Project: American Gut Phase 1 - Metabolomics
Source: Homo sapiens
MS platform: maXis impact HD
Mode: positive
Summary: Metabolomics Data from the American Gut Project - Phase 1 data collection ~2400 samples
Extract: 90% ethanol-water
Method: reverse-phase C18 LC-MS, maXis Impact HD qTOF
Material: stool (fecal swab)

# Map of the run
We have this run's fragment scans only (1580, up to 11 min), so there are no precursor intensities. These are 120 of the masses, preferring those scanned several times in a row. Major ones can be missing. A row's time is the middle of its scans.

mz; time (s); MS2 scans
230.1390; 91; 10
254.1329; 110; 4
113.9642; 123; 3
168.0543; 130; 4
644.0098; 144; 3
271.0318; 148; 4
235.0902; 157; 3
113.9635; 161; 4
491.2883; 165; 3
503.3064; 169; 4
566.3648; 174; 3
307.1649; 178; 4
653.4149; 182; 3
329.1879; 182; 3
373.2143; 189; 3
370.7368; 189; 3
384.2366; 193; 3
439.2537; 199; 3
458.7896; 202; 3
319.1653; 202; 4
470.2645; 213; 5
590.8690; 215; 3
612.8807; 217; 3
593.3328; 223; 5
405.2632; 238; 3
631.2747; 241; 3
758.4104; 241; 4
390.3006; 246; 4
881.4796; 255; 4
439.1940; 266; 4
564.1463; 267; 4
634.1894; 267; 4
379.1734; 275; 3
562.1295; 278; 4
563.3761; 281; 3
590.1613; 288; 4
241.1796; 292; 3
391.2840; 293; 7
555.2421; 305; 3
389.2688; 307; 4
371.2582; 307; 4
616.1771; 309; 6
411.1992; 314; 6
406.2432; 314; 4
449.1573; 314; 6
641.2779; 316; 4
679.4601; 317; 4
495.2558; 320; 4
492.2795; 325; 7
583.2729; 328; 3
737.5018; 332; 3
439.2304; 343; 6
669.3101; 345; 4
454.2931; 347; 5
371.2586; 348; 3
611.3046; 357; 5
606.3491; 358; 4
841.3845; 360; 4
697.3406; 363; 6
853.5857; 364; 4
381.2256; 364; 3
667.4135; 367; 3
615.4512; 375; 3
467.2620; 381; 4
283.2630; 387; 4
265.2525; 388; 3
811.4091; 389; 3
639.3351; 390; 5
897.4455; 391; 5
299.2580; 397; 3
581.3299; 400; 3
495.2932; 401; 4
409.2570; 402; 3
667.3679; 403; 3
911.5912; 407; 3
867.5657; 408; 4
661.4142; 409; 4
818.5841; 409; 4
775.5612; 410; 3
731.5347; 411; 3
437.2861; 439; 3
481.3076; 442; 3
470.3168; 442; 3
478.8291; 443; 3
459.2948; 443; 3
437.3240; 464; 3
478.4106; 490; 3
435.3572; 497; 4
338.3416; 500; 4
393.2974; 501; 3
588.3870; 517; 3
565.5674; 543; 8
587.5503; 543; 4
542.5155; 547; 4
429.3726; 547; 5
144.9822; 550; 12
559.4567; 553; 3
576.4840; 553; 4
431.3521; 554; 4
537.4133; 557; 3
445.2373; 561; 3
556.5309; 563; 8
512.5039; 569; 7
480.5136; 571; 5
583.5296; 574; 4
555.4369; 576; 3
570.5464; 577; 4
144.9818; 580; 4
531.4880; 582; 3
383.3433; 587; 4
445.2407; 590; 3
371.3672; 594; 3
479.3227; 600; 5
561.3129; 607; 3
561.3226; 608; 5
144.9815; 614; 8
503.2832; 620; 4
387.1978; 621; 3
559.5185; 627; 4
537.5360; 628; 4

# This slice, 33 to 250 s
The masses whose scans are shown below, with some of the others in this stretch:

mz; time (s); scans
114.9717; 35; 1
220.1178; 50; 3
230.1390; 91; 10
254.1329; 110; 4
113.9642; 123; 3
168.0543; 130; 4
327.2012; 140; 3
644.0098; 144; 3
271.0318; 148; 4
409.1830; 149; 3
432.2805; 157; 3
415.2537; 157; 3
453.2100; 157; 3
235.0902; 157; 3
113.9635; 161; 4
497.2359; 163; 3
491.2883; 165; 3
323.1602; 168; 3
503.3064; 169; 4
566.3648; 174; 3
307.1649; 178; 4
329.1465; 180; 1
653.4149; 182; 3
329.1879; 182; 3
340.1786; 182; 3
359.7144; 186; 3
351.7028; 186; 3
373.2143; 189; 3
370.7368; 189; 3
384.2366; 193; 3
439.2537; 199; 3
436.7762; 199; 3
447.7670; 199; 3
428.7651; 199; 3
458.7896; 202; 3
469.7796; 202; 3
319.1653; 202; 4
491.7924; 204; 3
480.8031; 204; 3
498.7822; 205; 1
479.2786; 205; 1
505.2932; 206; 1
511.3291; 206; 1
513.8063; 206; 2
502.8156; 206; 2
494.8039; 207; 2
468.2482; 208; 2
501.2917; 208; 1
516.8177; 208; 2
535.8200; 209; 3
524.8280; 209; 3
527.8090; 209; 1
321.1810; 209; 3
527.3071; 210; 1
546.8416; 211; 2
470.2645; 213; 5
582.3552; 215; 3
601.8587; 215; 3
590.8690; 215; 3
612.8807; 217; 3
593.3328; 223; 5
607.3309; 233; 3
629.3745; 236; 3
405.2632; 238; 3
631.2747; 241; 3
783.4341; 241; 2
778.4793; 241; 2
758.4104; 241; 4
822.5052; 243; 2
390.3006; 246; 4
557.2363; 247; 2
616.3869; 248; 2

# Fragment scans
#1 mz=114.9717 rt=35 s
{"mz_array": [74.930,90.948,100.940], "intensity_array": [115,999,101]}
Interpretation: Reads as inorganic or metal-containing ion. Confidence 0.80.

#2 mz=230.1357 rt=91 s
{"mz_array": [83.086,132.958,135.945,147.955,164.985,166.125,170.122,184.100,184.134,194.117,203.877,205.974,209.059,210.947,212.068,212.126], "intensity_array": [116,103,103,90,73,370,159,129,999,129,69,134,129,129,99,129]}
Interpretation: Precursor loses H2O to 212.126. No formula scored well. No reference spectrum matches.

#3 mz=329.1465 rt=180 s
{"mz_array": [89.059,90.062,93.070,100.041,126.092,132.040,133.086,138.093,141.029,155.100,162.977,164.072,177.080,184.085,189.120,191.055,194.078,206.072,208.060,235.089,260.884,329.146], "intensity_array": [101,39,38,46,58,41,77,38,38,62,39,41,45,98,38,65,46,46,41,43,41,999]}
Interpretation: Best ion formula, uncertain: C16H22N2NaO4+.

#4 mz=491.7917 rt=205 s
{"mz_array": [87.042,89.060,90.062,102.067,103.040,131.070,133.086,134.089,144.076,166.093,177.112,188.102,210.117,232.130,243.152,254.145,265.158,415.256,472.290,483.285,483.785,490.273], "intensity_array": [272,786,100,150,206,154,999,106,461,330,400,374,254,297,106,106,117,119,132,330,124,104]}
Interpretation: By mass alone: 133.086 C6H13O3+, 131.070 C6H11O3+, 103.040 C4H7O3+, 89.060 C4H9O2+. Commonly read as 133.086 (polyethylene glycol unit), 89.060 (polyethylene glycol unit), though other structures fit. No formula scored well. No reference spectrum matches.

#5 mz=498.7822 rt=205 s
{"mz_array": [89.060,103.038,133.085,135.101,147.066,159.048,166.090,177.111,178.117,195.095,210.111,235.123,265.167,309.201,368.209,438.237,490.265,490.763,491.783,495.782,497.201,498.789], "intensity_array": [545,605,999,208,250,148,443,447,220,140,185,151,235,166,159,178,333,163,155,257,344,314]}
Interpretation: By mass alone: 135.101 C6H15O3+, 103.038 C4H7O3+, 89.060 C4H9O2+. Commonly read as 89.060 (polyethylene glycol unit), though other structures fit. No formula scored well. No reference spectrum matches.

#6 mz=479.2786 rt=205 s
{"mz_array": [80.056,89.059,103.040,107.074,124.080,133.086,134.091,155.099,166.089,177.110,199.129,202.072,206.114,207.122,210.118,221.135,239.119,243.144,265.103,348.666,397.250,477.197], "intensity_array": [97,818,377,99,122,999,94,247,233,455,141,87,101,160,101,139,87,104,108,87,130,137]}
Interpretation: By mass alone: 103.040 C4H7O3+, 89.059 C4H9O2+. Commonly read as 89.059 (polyethylene glycol unit), though other structures fit. No formula scored well. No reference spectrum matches.

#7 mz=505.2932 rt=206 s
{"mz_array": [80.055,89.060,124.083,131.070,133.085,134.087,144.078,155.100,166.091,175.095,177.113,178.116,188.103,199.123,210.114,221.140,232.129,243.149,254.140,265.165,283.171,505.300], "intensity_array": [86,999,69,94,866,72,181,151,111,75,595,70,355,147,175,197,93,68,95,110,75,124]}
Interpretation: By mass alone: 89.060 C4H9O2+. Commonly read as 89.060 (polyethylene glycol unit), though other structures fit. No formula scored well. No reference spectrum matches.

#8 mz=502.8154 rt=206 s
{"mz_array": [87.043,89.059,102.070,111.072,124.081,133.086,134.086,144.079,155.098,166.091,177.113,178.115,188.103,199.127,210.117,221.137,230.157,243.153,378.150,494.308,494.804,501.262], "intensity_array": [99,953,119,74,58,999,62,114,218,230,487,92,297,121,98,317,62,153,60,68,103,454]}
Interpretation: By mass alone: 89.059 C4H9O2+, 87.043 C4H7O2+. Commonly read as 89.059 (polyethylene glycol unit), though other structures fit. No formula scored well. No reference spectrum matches.

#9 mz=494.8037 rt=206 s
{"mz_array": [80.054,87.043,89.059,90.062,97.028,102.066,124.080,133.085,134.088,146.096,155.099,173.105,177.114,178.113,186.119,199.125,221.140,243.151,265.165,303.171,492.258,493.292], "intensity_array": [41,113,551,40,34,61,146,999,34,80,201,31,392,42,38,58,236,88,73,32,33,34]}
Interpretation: By mass alone: 146.096 C10H12N+, 89.059 C4H9O2+, 87.043 C4H7O2+. Commonly read as 89.059 (polyethylene glycol unit), though other structures fit. No formula scored well. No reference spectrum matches.

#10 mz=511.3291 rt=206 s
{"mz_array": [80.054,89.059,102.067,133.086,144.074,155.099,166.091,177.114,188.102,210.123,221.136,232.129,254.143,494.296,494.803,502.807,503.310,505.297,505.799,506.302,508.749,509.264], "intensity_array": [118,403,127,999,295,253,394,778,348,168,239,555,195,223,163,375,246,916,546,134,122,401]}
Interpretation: Best ion formula, uncertain: C28H47O8+. This scan alone may not settle the call. Much of the strong signal is not assigned to this ion.

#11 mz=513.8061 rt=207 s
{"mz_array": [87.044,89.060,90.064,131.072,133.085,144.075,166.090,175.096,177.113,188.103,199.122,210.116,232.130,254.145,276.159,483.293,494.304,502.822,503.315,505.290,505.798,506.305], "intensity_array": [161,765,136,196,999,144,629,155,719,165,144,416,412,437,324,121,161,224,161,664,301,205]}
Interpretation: By mass alone: 89.060 C4H9O2+, 87.044 C4H7O2+. Commonly read as 89.060 (polyethylene glycol unit), though other structures fit. No formula scored well. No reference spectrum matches.

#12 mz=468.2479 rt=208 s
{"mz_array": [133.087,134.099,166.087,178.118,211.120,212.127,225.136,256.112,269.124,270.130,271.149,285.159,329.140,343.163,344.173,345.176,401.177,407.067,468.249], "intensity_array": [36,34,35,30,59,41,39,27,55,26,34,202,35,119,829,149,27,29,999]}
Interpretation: Best ion formula, uncertain: C26H34N3O5+. May be an in-source fragment. Confidence 0.75.
Annotated peaks: 468.249 C26H34N3O5+ (precursor) | 344.173 C19H24N2O4+• | 343.163 C19H23N2O4+ | 285.159 C17H21N2O2+ | 212.127 C11H18NO3+ | 166.087 C9H12NO2+

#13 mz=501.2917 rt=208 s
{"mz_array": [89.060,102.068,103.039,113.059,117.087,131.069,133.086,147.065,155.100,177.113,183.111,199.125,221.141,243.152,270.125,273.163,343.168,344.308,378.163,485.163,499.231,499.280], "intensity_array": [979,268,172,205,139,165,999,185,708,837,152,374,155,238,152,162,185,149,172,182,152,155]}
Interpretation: Best ion formula, uncertain: C22H45O12+. This scan alone may not settle the call.

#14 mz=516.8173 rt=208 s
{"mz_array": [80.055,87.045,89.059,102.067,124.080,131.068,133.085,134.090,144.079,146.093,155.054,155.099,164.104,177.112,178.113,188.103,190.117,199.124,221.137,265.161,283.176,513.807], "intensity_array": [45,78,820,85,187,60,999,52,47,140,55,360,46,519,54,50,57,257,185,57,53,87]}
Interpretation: By mass alone: 89.059 C4H9O2+, 87.045 C4H7O2+. Commonly read as 89.059 (polyethylene glycol unit), though other structures fit. No formula scored well. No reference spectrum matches.

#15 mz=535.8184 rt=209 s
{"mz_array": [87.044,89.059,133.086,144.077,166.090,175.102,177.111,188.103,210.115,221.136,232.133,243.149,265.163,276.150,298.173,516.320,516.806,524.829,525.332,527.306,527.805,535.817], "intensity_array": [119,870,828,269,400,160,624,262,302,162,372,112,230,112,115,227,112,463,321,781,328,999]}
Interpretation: By mass alone: 133.086 C6H13O3+, 89.059 C4H9O2+, 87.044 C4H7O2+. Commonly read as 133.086 (polyethylene glycol unit), 89.059 (polyethylene glycol unit), though other structures fit. No formula scored well. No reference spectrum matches.

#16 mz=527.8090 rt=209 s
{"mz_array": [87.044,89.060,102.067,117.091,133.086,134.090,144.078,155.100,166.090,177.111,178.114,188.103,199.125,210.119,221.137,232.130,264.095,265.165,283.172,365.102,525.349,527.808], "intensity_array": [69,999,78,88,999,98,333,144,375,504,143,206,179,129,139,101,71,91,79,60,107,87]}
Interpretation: By mass alone: 117.091 C6H13O2+, 89.060 C4H9O2+, 87.044 C4H7O2+. Commonly read as 89.060 (polyethylene glycol unit), though other structures fit. No formula scored well. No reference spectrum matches.

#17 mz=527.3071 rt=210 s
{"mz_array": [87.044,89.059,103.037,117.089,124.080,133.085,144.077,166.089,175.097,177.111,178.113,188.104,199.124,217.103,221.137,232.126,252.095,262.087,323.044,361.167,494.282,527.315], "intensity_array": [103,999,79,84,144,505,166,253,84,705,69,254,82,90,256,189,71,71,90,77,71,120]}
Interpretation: Best ion formula, uncertain: C24H47O12+. This scan alone may not settle the call. Confidence 0.81.
Annotated peaks: 221.137 C10H21O5+ | 177.111 C8H17O4+ | 175.097 C8H15O4+ | 133.085 C6H13O3+ | 89.059 C4H9O2+ | 87.044 C4H7O2+

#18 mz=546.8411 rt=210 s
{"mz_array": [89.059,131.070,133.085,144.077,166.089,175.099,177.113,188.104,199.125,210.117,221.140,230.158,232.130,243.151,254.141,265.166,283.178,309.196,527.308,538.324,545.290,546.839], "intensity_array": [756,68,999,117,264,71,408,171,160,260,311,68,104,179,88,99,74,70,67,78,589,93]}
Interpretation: By mass alone: 131.070 C6H11O3+, 89.059 C4H9O2+. Commonly read as 89.059 (polyethylene glycol unit), though other structures fit. No formula scored well. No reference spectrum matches.

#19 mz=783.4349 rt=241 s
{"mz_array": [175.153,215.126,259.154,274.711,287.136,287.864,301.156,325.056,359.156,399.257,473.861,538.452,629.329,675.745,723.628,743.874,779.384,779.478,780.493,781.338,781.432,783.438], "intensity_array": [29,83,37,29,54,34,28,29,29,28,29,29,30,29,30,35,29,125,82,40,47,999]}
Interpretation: Ion formula C35H68NaO17+; adduct and structure open. Another ion of the same compound would help confirm this.

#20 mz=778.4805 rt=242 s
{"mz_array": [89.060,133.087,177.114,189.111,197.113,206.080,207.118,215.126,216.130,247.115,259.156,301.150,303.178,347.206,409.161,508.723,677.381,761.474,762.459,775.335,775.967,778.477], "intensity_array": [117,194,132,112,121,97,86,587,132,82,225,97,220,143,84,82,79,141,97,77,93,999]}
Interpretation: Ion formula C35H72NO17+; adduct and structure open. This scan alone may not settle the call. Confidence 0.94.
Annotated peaks: 778.477 C35H72NO17+ (precursor) | 347.206 C17H31O7+ | 303.178 C15H27O6+ | 301.150 C11H25O9+ | 259.156 C16H21NO2+• | 215.126 C11H19O4+ | 206.080 C11H12NO3+ | 189.111 C9H17O4+ | 177.114 C11H15NO+• | 89.060 C4H9O2+

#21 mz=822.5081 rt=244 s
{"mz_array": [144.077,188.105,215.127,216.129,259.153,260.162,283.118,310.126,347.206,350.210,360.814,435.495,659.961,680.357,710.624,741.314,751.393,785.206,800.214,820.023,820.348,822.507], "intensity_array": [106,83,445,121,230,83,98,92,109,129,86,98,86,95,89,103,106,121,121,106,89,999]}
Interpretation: Best ion formula, uncertain: C37H76NO18+. This scan alone may not settle the call.

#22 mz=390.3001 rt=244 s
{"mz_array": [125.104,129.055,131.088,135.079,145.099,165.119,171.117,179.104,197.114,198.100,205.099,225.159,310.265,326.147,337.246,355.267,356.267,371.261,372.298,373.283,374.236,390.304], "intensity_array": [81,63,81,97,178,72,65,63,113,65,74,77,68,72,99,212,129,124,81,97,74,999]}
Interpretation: By mass alone: 171.117 C13H15+. No formula scored well. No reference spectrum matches.

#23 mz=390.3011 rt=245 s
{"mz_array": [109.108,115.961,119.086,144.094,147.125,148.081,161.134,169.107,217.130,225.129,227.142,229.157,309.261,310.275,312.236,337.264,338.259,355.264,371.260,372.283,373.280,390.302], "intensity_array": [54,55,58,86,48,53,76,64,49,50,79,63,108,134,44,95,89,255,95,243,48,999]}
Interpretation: Best ion formula, uncertain: C24H40NO3+.

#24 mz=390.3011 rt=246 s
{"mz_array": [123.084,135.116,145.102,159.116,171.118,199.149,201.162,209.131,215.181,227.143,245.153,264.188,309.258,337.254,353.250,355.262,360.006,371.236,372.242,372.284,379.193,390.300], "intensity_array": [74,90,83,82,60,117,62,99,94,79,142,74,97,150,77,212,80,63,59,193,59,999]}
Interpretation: Ion formula C24H40NO3+; adduct and structure open.

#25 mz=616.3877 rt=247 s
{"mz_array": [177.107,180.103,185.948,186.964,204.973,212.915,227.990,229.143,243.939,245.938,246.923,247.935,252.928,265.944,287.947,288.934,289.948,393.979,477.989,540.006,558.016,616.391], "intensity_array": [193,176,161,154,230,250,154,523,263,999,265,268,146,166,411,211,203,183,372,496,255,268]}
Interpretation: Best ion formula, uncertain: C28H58NO13+. This scan alone may not settle the call. Much of the strong signal is not assigned to this ion.

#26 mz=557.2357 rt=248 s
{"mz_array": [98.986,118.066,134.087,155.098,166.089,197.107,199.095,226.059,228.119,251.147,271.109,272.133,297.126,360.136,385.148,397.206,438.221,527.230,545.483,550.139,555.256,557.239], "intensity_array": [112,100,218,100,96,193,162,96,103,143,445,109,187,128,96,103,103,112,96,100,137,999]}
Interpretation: No formula scored well. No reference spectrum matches.

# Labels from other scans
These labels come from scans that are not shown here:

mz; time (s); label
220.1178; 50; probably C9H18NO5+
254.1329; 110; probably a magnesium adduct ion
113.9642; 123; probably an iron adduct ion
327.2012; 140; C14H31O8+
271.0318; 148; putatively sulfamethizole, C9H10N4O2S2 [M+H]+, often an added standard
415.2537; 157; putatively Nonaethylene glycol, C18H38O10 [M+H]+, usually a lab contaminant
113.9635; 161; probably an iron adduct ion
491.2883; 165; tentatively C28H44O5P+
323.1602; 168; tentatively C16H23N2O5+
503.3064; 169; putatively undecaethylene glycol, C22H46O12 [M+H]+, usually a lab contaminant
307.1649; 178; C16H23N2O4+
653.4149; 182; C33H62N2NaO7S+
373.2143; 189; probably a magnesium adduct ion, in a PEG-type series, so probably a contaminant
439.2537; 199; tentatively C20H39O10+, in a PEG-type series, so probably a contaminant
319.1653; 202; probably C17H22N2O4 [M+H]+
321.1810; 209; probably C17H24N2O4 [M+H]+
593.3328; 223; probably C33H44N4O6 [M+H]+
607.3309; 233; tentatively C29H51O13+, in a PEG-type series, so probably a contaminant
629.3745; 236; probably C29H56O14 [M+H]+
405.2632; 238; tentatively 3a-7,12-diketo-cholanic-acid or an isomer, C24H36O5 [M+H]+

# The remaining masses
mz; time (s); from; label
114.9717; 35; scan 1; probably an inorganic or metal-containing ion
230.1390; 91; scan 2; unknown
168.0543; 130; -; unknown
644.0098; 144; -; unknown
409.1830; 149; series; likely an ethoxylated polymer, in a series 44.026 Da apart in neutral mass
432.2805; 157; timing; probably [M+NH4]+ of the molecule that gives 415.2537 (putatively Nonaethylene glycol), usually a lab contaminant
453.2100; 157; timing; probably [M+K]+ of the molecule that gives 415.2537 (putatively Nonaethylene glycol), usually a lab contaminant
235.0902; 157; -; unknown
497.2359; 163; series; likely an ethoxylated polymer, in a series 44.026 Da apart in neutral mass
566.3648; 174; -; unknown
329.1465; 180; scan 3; tentatively C16H22N2NaO4+
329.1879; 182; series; likely an ethoxylated polymer, in a series 44.026 Da apart in neutral mass
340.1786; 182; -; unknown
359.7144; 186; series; likely an ethoxylated polymer, in a series 44.026 Da apart in neutral mass
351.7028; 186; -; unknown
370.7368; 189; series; likely an ethoxylated polymer, in a series 44.026 Da apart in neutral mass
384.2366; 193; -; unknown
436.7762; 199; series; likely an ethoxylated polymer, in a series 44.026 Da apart in neutral mass
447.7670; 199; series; likely an ethoxylated polymer, in a series 44.026 Da apart in neutral mass
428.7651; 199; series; likely an ethoxylated polymer, in a series 44.026 Da apart in neutral mass
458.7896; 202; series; likely an ethoxylated polymer, in a series 44.026 Da apart in neutral mass
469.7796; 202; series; likely an ethoxylated polymer, in a series 44.026 Da apart in neutral mass
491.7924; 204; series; likely an ethoxylated polymer, in a series 44.026 Da apart in neutral mass
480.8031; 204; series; likely an ethoxylated polymer, in a series 44.026 Da apart in neutral mass
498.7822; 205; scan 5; unknown
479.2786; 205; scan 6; unknown
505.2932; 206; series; likely an ethoxylated polymer, in a series 44.026 Da apart in neutral mass
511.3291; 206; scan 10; tentatively C28H47O8+ (the spectrum may be mixed), in a PEG-type series, so probably a contaminant
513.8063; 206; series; likely an ethoxylated polymer, in a series 44.026 Da apart in neutral mass
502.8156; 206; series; likely an ethoxylated polymer, in a series 44.026 Da apart in neutral mass
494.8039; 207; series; likely an ethoxylated polymer, in a series 44.026 Da apart in neutral mass
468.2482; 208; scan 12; tentatively C26H34N3O5+
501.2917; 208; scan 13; tentatively C22H45O12+
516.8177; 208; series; likely an ethoxylated polymer, in a series 44.026 Da apart in neutral mass
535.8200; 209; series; likely an ethoxylated polymer, in a series 44.026 Da apart in neutral mass
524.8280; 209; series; likely an ethoxylated polymer, in a series 44.026 Da apart in neutral mass
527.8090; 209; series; likely an ethoxylated polymer, in a series 44.026 Da apart in neutral mass
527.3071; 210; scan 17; tentatively C24H47O12+, in a PEG-type series, so probably a contaminant
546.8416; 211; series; likely an ethoxylated polymer, in a series 44.026 Da apart in neutral mass
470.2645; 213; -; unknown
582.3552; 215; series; likely an ethoxylated polymer, in a series 44.026 Da apart in neutral mass
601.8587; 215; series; likely an ethoxylated polymer, in a series 44.026 Da apart in neutral mass
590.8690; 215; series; likely an ethoxylated polymer, in a series 44.026 Da apart in neutral mass
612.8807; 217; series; likely an ethoxylated polymer, in a series 44.026 Da apart in neutral mass
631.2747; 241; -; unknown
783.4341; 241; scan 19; probably C35H68NaO17+
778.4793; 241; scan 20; probably C35H72NO17+
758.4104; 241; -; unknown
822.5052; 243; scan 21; tentatively C37H76NO18+
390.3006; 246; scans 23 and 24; tentatively C24H40NO3+
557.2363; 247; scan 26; unknown
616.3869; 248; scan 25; tentatively C28H58NO13+ (the spectrum may be mixed)

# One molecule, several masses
- At 157 s, 3 masses probably come from one molecule, putatively Nonaethylene glycol (C18H38O10), usually a lab contaminant: 415.2537 [M+H]+, 432.2805 [M+NH4]+ and 453.2100 [M+K]+.